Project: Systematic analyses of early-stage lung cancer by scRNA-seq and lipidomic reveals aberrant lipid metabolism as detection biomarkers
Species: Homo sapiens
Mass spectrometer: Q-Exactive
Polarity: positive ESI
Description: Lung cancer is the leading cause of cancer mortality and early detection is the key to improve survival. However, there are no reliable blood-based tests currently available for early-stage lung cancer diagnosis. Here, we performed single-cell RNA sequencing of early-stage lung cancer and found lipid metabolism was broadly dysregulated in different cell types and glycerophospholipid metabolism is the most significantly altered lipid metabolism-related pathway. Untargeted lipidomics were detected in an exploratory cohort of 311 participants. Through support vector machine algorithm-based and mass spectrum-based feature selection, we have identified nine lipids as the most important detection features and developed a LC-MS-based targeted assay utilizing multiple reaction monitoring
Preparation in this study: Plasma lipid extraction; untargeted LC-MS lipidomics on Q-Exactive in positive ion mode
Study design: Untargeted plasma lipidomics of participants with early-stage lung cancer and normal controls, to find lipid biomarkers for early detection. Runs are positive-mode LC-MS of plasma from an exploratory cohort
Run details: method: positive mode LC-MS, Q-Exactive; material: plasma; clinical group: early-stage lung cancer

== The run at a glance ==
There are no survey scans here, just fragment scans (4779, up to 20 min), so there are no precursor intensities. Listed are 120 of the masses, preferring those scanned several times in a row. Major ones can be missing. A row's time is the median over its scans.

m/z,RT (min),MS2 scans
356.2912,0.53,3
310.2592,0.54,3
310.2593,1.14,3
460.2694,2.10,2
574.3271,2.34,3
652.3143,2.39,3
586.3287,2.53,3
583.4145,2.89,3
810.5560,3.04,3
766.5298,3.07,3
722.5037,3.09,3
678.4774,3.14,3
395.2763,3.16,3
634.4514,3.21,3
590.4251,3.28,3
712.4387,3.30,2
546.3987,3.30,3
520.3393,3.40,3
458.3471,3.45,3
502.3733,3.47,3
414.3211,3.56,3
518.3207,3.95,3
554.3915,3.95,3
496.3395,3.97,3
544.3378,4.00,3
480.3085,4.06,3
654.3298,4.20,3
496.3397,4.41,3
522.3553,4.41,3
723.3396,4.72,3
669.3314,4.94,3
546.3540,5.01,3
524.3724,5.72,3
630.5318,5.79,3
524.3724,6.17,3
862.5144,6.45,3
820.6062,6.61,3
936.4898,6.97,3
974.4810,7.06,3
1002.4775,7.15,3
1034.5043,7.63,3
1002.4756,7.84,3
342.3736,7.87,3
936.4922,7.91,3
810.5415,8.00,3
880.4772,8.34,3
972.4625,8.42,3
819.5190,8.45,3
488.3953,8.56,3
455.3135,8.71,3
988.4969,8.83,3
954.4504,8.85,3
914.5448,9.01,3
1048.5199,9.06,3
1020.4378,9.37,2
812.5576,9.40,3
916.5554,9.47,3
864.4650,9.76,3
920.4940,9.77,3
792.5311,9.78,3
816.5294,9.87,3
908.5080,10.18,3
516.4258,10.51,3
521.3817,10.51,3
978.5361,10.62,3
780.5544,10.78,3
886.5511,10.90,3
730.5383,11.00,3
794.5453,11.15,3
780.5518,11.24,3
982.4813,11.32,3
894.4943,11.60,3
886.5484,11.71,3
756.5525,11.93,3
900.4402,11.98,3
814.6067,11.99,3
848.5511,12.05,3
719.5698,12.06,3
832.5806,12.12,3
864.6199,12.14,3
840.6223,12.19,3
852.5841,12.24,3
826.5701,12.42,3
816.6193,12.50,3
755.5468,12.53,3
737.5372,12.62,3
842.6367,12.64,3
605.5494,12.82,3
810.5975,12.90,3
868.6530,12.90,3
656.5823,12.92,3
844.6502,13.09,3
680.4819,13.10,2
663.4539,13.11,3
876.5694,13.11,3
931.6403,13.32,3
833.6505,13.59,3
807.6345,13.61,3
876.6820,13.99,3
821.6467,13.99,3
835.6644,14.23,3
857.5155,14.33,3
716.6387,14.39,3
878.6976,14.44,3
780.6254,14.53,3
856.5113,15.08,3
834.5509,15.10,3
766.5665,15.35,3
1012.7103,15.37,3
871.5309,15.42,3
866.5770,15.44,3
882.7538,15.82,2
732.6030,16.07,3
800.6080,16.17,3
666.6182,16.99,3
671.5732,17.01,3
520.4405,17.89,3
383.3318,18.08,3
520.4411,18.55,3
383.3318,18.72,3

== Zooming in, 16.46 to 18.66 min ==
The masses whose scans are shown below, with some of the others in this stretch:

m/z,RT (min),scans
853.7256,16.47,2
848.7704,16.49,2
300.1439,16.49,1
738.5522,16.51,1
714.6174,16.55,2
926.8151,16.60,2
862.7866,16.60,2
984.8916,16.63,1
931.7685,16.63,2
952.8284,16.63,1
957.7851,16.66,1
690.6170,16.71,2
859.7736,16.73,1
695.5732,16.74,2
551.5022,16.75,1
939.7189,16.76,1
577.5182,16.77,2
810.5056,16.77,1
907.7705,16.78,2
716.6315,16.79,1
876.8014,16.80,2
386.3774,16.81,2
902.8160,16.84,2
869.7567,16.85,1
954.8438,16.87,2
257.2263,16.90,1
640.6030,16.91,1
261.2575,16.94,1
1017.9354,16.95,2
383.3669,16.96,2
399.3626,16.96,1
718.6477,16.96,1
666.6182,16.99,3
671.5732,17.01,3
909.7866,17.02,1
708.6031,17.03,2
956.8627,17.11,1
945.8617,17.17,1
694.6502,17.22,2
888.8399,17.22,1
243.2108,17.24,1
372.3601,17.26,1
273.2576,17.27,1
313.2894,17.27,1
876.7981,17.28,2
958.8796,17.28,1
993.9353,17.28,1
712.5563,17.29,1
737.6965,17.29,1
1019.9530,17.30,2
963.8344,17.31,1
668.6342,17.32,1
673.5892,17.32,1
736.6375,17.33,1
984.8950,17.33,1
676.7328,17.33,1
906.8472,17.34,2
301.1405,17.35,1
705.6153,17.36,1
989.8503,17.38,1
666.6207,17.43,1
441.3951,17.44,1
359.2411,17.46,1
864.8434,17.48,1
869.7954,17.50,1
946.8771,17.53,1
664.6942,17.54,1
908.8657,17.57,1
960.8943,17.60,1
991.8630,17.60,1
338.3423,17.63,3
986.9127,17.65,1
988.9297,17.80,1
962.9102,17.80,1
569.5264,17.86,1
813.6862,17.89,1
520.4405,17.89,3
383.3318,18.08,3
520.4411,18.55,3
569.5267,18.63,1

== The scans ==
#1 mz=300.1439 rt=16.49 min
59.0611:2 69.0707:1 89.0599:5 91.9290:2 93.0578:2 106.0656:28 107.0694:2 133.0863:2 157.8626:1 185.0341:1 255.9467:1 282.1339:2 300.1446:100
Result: Small ions: 106.0656 C7H8N+, 89.0599 C4H9O2+, 59.0611 C2H7N2+.

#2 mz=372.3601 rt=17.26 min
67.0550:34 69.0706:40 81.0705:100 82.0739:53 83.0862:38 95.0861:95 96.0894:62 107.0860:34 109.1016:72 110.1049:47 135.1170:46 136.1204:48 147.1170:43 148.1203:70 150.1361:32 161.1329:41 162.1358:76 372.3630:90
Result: Small ions: 161.1329 C12H17+, 147.1170 C11H15+, 135.1170 C10H15+, 109.1016 C8H13+, 107.0860 C8H11+, 95.0861 C7H11+, 83.0862 C6H11+, 81.0705 C6H9+, 69.0706 C5H9+, 67.0550 C5H7+.

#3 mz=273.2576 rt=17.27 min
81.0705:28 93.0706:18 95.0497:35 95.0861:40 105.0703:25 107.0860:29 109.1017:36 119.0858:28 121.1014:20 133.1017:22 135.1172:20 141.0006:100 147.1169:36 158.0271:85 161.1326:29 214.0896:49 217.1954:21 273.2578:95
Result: Tentative composition C20H33+.
Fragment ions:
- m/z 273.2578 C20H33+ (precursor)
- m/z 217.1954 C16H25+ (loss of C4H8)
- m/z 161.1326 C12H17+ (loss of C8H16)
- m/z 147.1169 C11H15+ (loss of C9H18)
- m/z 135.1172 C10H15+ (loss of C10H18)
- m/z 133.1017 C10H13+ (loss of C10H20)
- m/z 121.1014 C9H13+ (loss of C11H20)
- m/z 119.0858 C9H11+ (loss of C11H22)
- m/z 109.1017 C8H13+ (loss of C12H20)
- m/z 107.0860 C8H11+ (loss of C12H22)
- m/z 105.0703 C8H9+ (loss of C12H24)
- m/z 95.0861 C7H11+ (loss of C13H22)
- m/z 93.0706 C7H9+ (loss of C13H24)
- m/z 81.0705 C6H9+ (loss of C14H24)

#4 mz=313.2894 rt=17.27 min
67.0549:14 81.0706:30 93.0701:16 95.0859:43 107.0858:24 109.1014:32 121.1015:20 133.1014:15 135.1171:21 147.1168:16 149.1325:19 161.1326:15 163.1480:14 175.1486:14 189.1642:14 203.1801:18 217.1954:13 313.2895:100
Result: Tentative composition C23H37+. This scan alone may not settle the call.
Fragment ions:
- m/z 313.2895 C23H37+ (precursor)
- m/z 217.1954 C16H25+ (loss of C7H12)
- m/z 203.1801 C15H23+ (loss of C8H14)
- m/z 189.1642 C14H21+ (loss of C9H16)
- m/z 175.1486 C13H19+ (loss of C10H18)
- m/z 163.1480 C12H19+ (loss of C11H18)
- m/z 161.1326 C12H17+ (loss of C11H20)
- m/z 149.1325 C11H17+ (loss of C12H20)
- m/z 147.1168 C11H15+ (loss of C12H22)
- m/z 135.1171 C10H15+ (loss of C13H22)
- m/z 133.1014 C10H13+ (loss of C13H24)
- m/z 121.1015 C9H13+ (loss of C14H24)
- m/z 109.1014 C8H13+
- m/z 107.0858 C8H11+
- m/z 95.0859 C7H11+
- m/z 93.0701 C7H9+
- m/z 81.0706 C6H9+
- m/z 67.0549 C5H7+

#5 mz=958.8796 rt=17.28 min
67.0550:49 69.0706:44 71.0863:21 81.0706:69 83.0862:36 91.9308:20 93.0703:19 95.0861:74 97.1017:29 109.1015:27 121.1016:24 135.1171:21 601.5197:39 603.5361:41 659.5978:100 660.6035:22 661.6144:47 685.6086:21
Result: Lipid: TG 58:3 (C61H112O6, [M+NH4]+).
Fragment ions:
- m/z 661.6144 C43H81O4+
- m/z 659.5978 C43H79O4+
- m/z 603.5361 C39H71O4+
- m/z 601.5197 C39H69O4+
- m/z 135.1171 C10H15+
- m/z 121.1016 C9H13+
- m/z 109.1015 C8H13+
- m/z 97.1017 C7H13+
- m/z 95.0861 C7H11+
- m/z 93.0703 C7H9+
- m/z 83.0862 C6H11+
- m/z 81.0706 C6H9+
- m/z 71.0863 C5H11+
- m/z 69.0706 C5H9+
- m/z 67.0550 C5H7+

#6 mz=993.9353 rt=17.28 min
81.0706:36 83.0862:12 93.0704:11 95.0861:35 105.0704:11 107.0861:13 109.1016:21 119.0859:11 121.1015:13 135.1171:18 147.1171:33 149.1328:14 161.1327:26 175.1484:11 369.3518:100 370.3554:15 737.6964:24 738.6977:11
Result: Small ions: 161.1327 C12H17+, 149.1328 C11H17+, 147.1171 C11H15+, 135.1171 C10H15+, 121.1015 C9H13+, 119.0859 C9H11+, 109.1016 C8H13+, 107.0861 C8H11+, 105.0704 C8H9+, 95.0861 C7H11+, 93.0704 C7H9+, 83.0862 C6H11+, 81.0706 C6H9+.

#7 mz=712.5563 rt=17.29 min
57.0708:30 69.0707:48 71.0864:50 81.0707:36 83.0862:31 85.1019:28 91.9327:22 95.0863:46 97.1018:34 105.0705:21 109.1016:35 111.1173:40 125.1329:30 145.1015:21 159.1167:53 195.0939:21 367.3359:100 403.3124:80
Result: Small ions: 145.1015 C11H13+, 125.1329 C9H17+, 111.1173 C8H15+, 109.1016 C8H13+, 105.0705 C8H9+, 97.1018 C7H13+, 95.0863 C7H11+, 85.1019 C6H13+, 83.0862 C6H11+, 81.0707 C6H9+, 71.0864 C5H11+, 69.0707 C5H9+, 57.0708 C4H9+.

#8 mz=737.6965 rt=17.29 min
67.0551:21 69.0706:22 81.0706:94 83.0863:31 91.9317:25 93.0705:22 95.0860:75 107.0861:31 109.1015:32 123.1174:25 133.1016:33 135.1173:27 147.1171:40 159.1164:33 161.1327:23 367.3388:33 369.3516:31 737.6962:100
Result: Small ions: 161.1327 C12H17+, 147.1171 C11H15+, 135.1173 C10H15+, 133.1016 C10H13+, 123.1174 C9H15+, 109.1015 C8H13+, 107.0861 C8H11+, 95.0860 C7H11+, 93.0705 C7H9+, 83.0863 C6H11+, 81.0706 C6H9+, 69.0706 C5H9+, 67.0551 C5H7+.

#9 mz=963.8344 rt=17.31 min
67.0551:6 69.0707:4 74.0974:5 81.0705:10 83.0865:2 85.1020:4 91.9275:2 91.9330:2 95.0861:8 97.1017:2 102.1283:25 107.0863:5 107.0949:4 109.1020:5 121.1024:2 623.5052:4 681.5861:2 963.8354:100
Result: Appears at about the same time as scan 5, and the two masses fit one molecule, C61H112O6, as [M+NH4]+ there and [M+Na]+ here. So this ion is probably C61H112NaO6+.
Fragment ions:
- m/z 963.8354 C61H112NaO6+ (precursor)
- m/z 623.5052 C39H68NaO4+
- m/z 121.1024 C9H13+
- m/z 109.1020 C8H13+
- m/z 107.0863 C8H11+
- m/z 97.1017 C7H13+
- m/z 95.0861 C7H11+
- m/z 85.1020 C6H13+
- m/z 83.0865 C6H11+
- m/z 81.0705 C6H9+
- m/z 69.0707 C5H9+
- m/z 67.0551 C5H7+

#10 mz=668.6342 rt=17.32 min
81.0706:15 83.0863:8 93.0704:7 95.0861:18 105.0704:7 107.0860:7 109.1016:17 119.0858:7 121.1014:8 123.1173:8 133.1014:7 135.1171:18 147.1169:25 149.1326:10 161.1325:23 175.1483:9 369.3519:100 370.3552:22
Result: cholesteryl ester; CE 18:1; C45H78O2; [M+NH4]+.
Fragment ions:
- m/z 369.3519 C27H45+
- m/z 175.1483 C13H19+
- m/z 161.1325 C12H17+
- m/z 149.1326 C11H17+
- m/z 147.1169 C11H15+
- m/z 135.1171 C10H15+
- m/z 133.1014 C10H13+
- m/z 123.1173 C9H15+
- m/z 121.1014 C9H13+
- m/z 119.0858 C9H11+
- m/z 109.1016 C8H13+
- m/z 107.0860 C8H11+
- m/z 105.0704 C8H9+
- m/z 95.0861 C7H11+
- m/z 93.0704 C7H9+
- m/z 83.0863 C6H11+
- m/z 81.0706 C6H9+

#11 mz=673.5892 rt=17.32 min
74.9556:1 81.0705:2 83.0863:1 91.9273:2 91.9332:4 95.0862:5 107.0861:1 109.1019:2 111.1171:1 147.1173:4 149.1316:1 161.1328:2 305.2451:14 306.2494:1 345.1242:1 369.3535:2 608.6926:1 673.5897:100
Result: Elutes with scan 10, and together they fit one molecule, C45H78O2, as [M+NH4]+ there and [M+Na]+ here. So this ion is probably C45H78NaO2+.
Fragment ions:
- m/z 673.5897 C45H78NaO2+ (precursor)
- m/z 305.2451 C18H34NaO2+
- m/z 161.1328 C12H17+
- m/z 147.1173 C11H15+
- m/z 111.1171 C8H15+
- m/z 109.1019 C8H13+
- m/z 107.0861 C8H11+
- m/z 95.0862 C7H11+
- m/z 83.0863 C6H11+
- m/z 81.0705 C6H9+

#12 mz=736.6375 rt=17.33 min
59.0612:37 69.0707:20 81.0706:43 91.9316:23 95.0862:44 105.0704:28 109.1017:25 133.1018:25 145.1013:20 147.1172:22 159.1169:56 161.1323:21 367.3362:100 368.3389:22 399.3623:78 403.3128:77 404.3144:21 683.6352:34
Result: Small ions: 159.1169 C12H15+, 147.1172 C11H15+, 145.1013 C11H13+, 133.1018 C10H13+, 109.1017 C8H13+, 105.0704 C8H9+, 95.0862 C7H11+, 81.0706 C6H9+, 69.0707 C5H9+, 59.0612 C2H7N2+.

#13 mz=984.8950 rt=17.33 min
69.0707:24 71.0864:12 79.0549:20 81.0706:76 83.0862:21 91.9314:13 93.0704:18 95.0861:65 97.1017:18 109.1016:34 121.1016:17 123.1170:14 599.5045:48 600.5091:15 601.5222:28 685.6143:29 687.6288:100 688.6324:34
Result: Level 3: TG 60:4 | C63H114O6 | [M+NH4]+.
Fragment ions:
- m/z 687.6288 C45H83O4+
- m/z 685.6143 C45H81O4+
- m/z 601.5222 C39H69O4+
- m/z 599.5045 C39H67O4+
- m/z 123.1170 C9H15+
- m/z 121.1016 C9H13+
- m/z 109.1016 C8H13+
- m/z 97.1017 C7H13+
- m/z 95.0861 C7H11+
- m/z 93.0704 C7H9+
- m/z 83.0862 C6H11+
- m/z 81.0706 C6H9+
- m/z 79.0549 C6H7+
- m/z 71.0864 C5H11+
- m/z 69.0707 C5H9+

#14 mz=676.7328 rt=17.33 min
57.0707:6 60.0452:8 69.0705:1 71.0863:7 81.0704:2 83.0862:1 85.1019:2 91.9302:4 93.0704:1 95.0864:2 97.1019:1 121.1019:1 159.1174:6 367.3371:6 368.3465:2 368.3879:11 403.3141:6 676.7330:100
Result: C46H94NO+; most likely C46H93NO as [M+H]+. No structure assigned.
Fragment ions:
- m/z 676.7330 C46H94NO+ (precursor)
- m/z 368.3879 C24H50NO+
- m/z 121.1019 C9H13+
- m/z 97.1019 C7H13+
- m/z 95.0864 C7H11+
- m/z 93.0704 C7H9+
- m/z 85.1019 C6H13+
- m/z 83.0862 C6H11+
- m/z 81.0704 C6H9+
- m/z 71.0863 C5H11+
- m/z 69.0705 C5H9+
- m/z 60.0452 C2H6NO+
- m/z 57.0707 C4H9+
Ranked candidates for C46H93NO [M+H]+:
- CCCCCCCCCCCCCCCCCCCCCCN(CCCCCCCCCCCCCCCCCCCCCC)C(C)=O (in silico), p=0.15
- other, p=0.85

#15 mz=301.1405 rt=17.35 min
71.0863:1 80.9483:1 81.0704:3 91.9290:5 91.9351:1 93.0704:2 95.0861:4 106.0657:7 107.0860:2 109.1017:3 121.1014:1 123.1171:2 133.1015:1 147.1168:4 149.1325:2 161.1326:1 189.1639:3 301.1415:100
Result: Tentative composition C16H22NaO4+.
Fragment ions:
- m/z 301.1415 C16H22NaO4+ (precursor)
- m/z 189.1639 C14H21+ (loss of C2HNaO4)
- m/z 161.1326 C12H17+ (loss of C4H5NaO4)
- m/z 149.1325 C11H17+ (loss of C5H5NaO4)
- m/z 147.1168 C11H15+ (loss of C5H7NaO4)
- m/z 133.1015 C10H13+ (loss of C6H9NaO4)
- m/z 123.1171 C9H15+ (loss of C7H7NaO4)
- m/z 121.1014 C9H13+ (loss of C7H9NaO4)
- m/z 109.1017 C8H13+ (loss of C8H9NaO4)
- m/z 107.0860 C8H11+ (loss of C8H11NaO4)
- m/z 95.0861 C7H11+
- m/z 93.0704 C7H9+
- m/z 81.0704 C6H9+
- m/z 71.0863 C5H11+

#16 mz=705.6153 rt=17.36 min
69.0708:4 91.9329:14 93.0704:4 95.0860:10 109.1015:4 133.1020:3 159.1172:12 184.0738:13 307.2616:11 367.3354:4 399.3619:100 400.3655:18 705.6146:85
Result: Tentative composition C46H82NaO3+.
Fragment ions:
- m/z 705.6146 C46H82NaO3+ (precursor)
- m/z 307.2616 C18H36NaO2+
- m/z 159.1172 C12H15+
- m/z 95.0860 C7H11+

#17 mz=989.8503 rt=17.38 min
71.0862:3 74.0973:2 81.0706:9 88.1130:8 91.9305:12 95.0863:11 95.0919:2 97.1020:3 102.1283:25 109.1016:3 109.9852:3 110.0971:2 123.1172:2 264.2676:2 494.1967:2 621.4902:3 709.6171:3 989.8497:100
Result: Elutes with scan 13, and together they fit one molecule, C63H114O6, as [M+NH4]+ there and [M+Na]+ here. That would make the ion C63H114NaO6+.

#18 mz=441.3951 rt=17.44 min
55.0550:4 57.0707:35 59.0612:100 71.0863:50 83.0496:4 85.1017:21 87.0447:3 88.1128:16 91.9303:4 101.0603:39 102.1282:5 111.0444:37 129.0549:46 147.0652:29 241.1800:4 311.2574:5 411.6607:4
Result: C27H53O4+; most likely C27H52O4 as [M+H]+. No structure assigned.
Fragment ions:
- m/z 311.2574 C19H35O3+ (loss of C8H18O)
- m/z 147.0652 C6H11O4+
- m/z 129.0549 C6H9O3+
- m/z 111.0444 C6H7O2+
- m/z 101.0603 C5H9O2+
- m/z 85.1017 C6H13+
- m/z 71.0863 C5H11+
- m/z 57.0707 C4H9+
Ranked candidates for C27H52O4 [M+H]+:
- CCCCCCCCCCCCCOC(=O)CCCCC(=O)OCCCCCCCC (in silico), p=0.14
- other, p=0.86

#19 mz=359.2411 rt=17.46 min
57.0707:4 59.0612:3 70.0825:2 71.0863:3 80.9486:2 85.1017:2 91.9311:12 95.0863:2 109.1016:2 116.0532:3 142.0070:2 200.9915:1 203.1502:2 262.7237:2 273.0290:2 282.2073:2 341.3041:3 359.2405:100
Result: Ion formula C17H36NaO6+; adduct and structure open. Another ion of the same compound would help confirm this.

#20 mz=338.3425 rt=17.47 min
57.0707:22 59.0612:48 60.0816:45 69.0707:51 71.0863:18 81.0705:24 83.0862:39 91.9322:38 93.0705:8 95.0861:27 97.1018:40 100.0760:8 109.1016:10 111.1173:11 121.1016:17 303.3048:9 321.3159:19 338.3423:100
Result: C22H44NO+; most likely C22H43NO as [M+H]+. No structure assigned.
Fragment ions:
- m/z 338.3423 C22H44NO+ (precursor)
- m/z 321.3159 C22H41O+ (loss of NH3)
- m/z 303.3048 C22H39+ (loss of H2O + NH3)
- m/z 121.1016 C9H13+
- m/z 111.1173 C8H15+
- m/z 109.1016 C8H13+
- m/z 100.0760 C5H10NO+
- m/z 97.1018 C7H13+
- m/z 95.0861 C7H11+
- m/z 93.0705 C7H9+
- m/z 83.0862 C6H11+
- m/z 81.0705 C6H9+
- m/z 71.0863 C5H11+
- m/z 69.0707 C5H9+
- m/z 60.0816 C3H10N+
- m/z 57.0707 C4H9+

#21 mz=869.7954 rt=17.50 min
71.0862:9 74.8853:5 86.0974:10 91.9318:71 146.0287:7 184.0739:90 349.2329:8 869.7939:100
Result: Small ions: 86.0974 C5H12N+, 71.0862 C5H11+.

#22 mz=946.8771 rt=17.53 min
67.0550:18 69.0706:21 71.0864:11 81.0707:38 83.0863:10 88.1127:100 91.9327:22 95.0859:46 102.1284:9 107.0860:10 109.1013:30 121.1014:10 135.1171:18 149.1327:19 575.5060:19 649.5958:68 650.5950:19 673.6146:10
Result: Ion formula C60H116NO6+; adduct and structure open. Class: Glycerolipids. This scan alone may not settle the call.
Fragment ions:
- m/z 673.6146 C44H81O4+
- m/z 575.5060 C37H67O4+
- m/z 149.1327 C11H17+
- m/z 135.1171 C10H15+
- m/z 121.1014 C9H13+
- m/z 109.1013 C8H13+
- m/z 107.0860 C8H11+
- m/z 95.0859 C7H11+
- m/z 83.0863 C6H11+
- m/z 81.0707 C6H9+
- m/z 71.0864 C5H11+
- m/z 69.0706 C5H9+
- m/z 67.0550 C5H7+

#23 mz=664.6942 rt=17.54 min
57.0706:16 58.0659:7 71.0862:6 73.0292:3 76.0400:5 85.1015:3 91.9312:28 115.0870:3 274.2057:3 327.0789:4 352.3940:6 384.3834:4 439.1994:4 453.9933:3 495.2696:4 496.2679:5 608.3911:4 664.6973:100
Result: Small ions: 115.0870 C5H11N2O+, 85.1015 C6H13+, 76.0400 C2H6NO2+, 73.0292 C3H5O2+, 71.0862 C5H11+, 58.0659 C3H8N+, 57.0706 C4H9+.

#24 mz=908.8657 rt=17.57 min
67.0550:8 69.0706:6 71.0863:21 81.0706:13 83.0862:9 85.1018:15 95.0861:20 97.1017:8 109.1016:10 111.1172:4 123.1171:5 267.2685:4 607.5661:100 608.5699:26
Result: Lipid: TG 54:0 (C57H110O6, [M+NH4]+).
Fragment ions:
- m/z 607.5661 C39H75O4+
- m/z 123.1171 C9H15+
- m/z 111.1172 C8H15+
- m/z 109.1016 C8H13+
- m/z 97.1017 C7H13+
- m/z 95.0861 C7H11+
- m/z 85.1018 C6H13+
- m/z 83.0862 C6H11+
- m/z 81.0706 C6H9+
- m/z 71.0863 C5H11+
- m/z 69.0706 C5H9+
- m/z 67.0550 C5H7+

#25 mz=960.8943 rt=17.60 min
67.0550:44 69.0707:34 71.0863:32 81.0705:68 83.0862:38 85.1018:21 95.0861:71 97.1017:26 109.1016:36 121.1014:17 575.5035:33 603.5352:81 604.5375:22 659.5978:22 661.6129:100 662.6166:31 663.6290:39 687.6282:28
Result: [M+NH4]+ of TG 58:2, C61H114O6 (rule-based lipid annotation).
Fragment ions:
- m/z 687.6282 C45H83O4+
- m/z 663.6290 C43H83O4+
- m/z 661.6129 C43H81O4+
- m/z 659.5978 C43H79O4+
- m/z 603.5352 C39H71O4+
- m/z 575.5035 C37H67O4+
- m/z 121.1014 C9H13+
- m/z 109.1016 C8H13+
- m/z 97.1017 C7H13+
- m/z 95.0861 C7H11+
- m/z 85.1018 C6H13+
- m/z 83.0862 C6H11+
- m/z 81.0705 C6H9+
- m/z 71.0863 C5H11+
- m/z 69.0707 C5H9+
- m/z 67.0550 C5H7+

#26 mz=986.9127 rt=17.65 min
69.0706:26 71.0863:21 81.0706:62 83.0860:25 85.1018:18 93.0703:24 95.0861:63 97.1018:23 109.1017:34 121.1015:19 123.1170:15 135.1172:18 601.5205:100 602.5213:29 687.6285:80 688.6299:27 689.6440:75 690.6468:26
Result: Ion formula C63H120NO6+; adduct and structure open.
Fragment ions:
- m/z 689.6440 C45H85O4+
- m/z 687.6285 C45H83O4+
- m/z 601.5205 C39H69O4+
- m/z 135.1172 C10H15+
- m/z 123.1170 C9H15+
- m/z 121.1015 C9H13+
- m/z 109.1017 C8H13+
- m/z 97.1018 C7H13+
- m/z 95.0861 C7H11+
- m/z 93.0703 C7H9+
- m/z 85.1018 C6H13+
- m/z 83.0860 C6H11+
- m/z 81.0706 C6H9+
- m/z 71.0863 C5H11+
- m/z 69.0706 C5H9+

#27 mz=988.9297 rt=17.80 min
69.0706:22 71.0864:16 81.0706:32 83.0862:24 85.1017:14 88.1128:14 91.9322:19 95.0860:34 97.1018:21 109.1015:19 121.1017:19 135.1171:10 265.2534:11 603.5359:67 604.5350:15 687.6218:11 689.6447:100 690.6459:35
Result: Ion formula C63H122NO6+; adduct and structure open. Class: Glycerolipids.
Fragment ions:
- m/z 689.6447 C45H85O4+
- m/z 687.6218 C44H81NO4+•
- m/z 604.5350 C38H70NO4+
- m/z 603.5359 C39H71O4+
- m/z 265.2534 C18H33O+
- m/z 135.1171 C10H15+
- m/z 121.1017 C9H13+
- m/z 109.1015 C8H13+
- m/z 97.1018 C7H13+
- m/z 95.0860 C7H11+
- m/z 85.1017 C6H13+
- m/z 83.0862 C6H11+
- m/z 81.0706 C6H9+
- m/z 71.0864 C5H11+
- m/z 69.0706 C5H9+

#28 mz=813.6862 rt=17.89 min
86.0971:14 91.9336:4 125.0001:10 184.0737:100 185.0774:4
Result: Level 3: SM 42:2;O2 | C47H93N2O6P | [M+H]+. Sum composition; the individual chains are not resolved.
Fragment ions:
- m/z 184.0737 C5H15NO4P+
- m/z 125.0001 C2H6O4P+
- m/z 86.0971 C5H12N+

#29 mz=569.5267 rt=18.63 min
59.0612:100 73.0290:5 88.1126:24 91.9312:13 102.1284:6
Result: Ion formula C34H69N2O4+; adduct and structure open. Another ion of the same compound would help confirm this.
Fragment ions:
- m/z 102.1284 C6H16N+
- m/z 88.1126 C5H14N+
- m/z 73.0290 C3H5O2+
- m/z 59.0612 C2H7N2+

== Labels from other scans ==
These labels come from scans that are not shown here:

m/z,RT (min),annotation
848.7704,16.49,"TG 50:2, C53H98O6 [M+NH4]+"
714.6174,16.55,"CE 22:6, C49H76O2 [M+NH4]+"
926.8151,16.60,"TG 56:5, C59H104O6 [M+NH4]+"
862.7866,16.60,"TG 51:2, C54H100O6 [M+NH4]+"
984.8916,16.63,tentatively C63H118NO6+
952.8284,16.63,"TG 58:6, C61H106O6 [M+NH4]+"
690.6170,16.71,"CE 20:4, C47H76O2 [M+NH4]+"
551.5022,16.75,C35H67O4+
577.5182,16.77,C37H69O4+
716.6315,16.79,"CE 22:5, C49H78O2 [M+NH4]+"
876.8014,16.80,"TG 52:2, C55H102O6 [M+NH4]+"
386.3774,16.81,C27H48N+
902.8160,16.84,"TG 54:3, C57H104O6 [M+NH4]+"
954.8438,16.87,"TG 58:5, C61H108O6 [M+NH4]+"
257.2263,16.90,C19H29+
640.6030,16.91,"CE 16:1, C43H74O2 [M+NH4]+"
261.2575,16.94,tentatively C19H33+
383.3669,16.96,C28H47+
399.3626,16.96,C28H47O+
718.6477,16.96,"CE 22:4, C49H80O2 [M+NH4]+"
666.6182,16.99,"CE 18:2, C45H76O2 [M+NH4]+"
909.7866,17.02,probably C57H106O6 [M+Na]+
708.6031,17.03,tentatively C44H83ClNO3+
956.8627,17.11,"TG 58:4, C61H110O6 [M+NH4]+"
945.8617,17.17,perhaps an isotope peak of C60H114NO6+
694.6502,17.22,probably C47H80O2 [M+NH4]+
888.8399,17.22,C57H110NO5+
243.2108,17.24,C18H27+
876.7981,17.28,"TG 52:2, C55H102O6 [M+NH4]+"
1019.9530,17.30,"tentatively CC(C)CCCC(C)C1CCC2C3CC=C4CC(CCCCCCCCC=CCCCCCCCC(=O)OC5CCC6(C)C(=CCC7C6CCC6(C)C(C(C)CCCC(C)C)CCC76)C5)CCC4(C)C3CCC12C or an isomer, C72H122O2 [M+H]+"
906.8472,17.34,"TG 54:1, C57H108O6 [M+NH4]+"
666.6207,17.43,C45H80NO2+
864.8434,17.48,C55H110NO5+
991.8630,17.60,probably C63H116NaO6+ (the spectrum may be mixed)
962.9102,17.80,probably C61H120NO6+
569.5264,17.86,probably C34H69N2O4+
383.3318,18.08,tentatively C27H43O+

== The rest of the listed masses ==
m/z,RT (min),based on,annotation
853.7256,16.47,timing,probably [M+Na]+ of the molecule that gives 848.7704 (TG 50:2)
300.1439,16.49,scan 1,unknown
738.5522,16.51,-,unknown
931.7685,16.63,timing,probably [M+Na]+ of the molecule that gives 926.8151 (TG 56:5)
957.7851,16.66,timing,probably [M+Na]+ of the molecule that gives 952.8284 (TG 58:6)
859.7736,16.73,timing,probably [M+H]+ of the molecule that gives 876.8014 (TG 52:2)
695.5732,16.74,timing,probably [M+Na]+ of the molecule that gives 690.6170 (CE 20:4)
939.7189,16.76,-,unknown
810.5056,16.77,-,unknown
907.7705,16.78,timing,probably [M+Na]+ of the molecule that gives 902.8160 (TG 54:3)
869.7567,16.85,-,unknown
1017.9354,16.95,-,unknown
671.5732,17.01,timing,probably [M+Na]+ of the molecule that gives 666.6182 (CE 18:2)
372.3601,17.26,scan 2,unknown
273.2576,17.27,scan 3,tentatively C20H33+
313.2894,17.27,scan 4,tentatively C23H37+
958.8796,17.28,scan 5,"TG 58:3, C61H112O6 [M+NH4]+"
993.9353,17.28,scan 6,unknown
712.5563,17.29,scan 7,unknown
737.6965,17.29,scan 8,unknown
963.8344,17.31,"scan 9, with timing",probably [M+Na]+ of the molecule that gives 958.8796 (TG 58:3)
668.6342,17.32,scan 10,"CE 18:1, C45H78O2 [M+NH4]+"
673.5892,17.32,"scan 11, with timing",probably [M+Na]+ of the molecule that gives 668.6342 (CE 18:1)
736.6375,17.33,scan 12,unknown
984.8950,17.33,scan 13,"TG 60:4, C63H114O6 [M+NH4]+"
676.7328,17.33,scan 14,probably C46H93NO [M+H]+
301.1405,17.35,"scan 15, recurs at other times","tentatively C16H22NaO4+ (perhaps background, or a peak's tail)"
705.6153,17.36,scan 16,tentatively C46H82NaO3+
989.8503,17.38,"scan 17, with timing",probably [M+Na]+ of the molecule that gives 984.8950 (TG 60:4)
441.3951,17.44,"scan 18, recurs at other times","probably C27H52O4 [M+H]+ (perhaps background, or a peak's tail)"
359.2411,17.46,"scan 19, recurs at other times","probably C17H36NaO6+ (perhaps background, or a peak's tail)"
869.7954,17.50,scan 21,unknown
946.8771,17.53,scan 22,probably C60H116NO6+
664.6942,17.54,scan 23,unknown
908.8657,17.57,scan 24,"TG 54:0, C57H110O6 [M+NH4]+"
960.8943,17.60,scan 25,"TG 58:2, C61H114O6 [M+NH4]+"
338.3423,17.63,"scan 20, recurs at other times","probably C22H43NO [M+H]+ (perhaps background, or a peak's tail)"
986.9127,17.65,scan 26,C63H120NO6+
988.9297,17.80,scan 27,C63H122NO6+
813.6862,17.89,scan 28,"SM 42:2;O2, C47H93N2O6P [M+H]+"
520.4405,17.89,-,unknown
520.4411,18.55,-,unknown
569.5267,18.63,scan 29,probably C34H69N2O4+

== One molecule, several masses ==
- At 16.49 min, 2 masses probably come from one molecule, TG 50:2 (C53H98O6): 848.7704 [M+NH4]+ and 853.7256 [M+Na]+.
- At 16.60 min, 2 masses probably come from one molecule, TG 56:5 (C59H104O6): 926.8151 [M+NH4]+ and 931.7685 [M+Na]+.
- At 16.63 min, 2 masses probably come from one molecule, TG 58:6 (C61H106O6): 952.8284 [M+NH4]+ and 957.7851 [M+Na]+.
- At 16.71 min, 2 masses probably come from one molecule, CE 20:4 (C47H76O2): 690.6170 [M+NH4]+ and 695.5732 [M+Na]+.
- At 16.80 min, 2 masses probably come from one molecule, TG 52:2 (C55H102O6): 876.8014 [M+NH4]+ and 859.7736 [M+H]+.
- At 16.84 min, 2 masses probably come from one molecule, TG 54:3 (C57H104O6): 902.8160 [M+NH4]+ and 907.7705 [M+Na]+.
- At 16.99 min, 2 masses probably come from one molecule, CE 18:2 (C45H76O2): 666.6182 [M+NH4]+ and 671.5732 [M+Na]+.
- At 17.28 min, 2 masses probably come from one molecule, TG 58:3 (C61H112O6): 958.8796 [M+NH4]+ and 963.8344 [M+Na]+.
- At 17.32 min, 2 masses probably come from one molecule, CE 18:1 (C45H78O2): 668.6342 [M+NH4]+ and 673.5892 [M+Na]+.
- At 17.33 min, 2 masses probably come from one molecule, TG 60:4 (C63H114O6): 984.8950 [M+NH4]+ and 989.8503 [M+Na]+.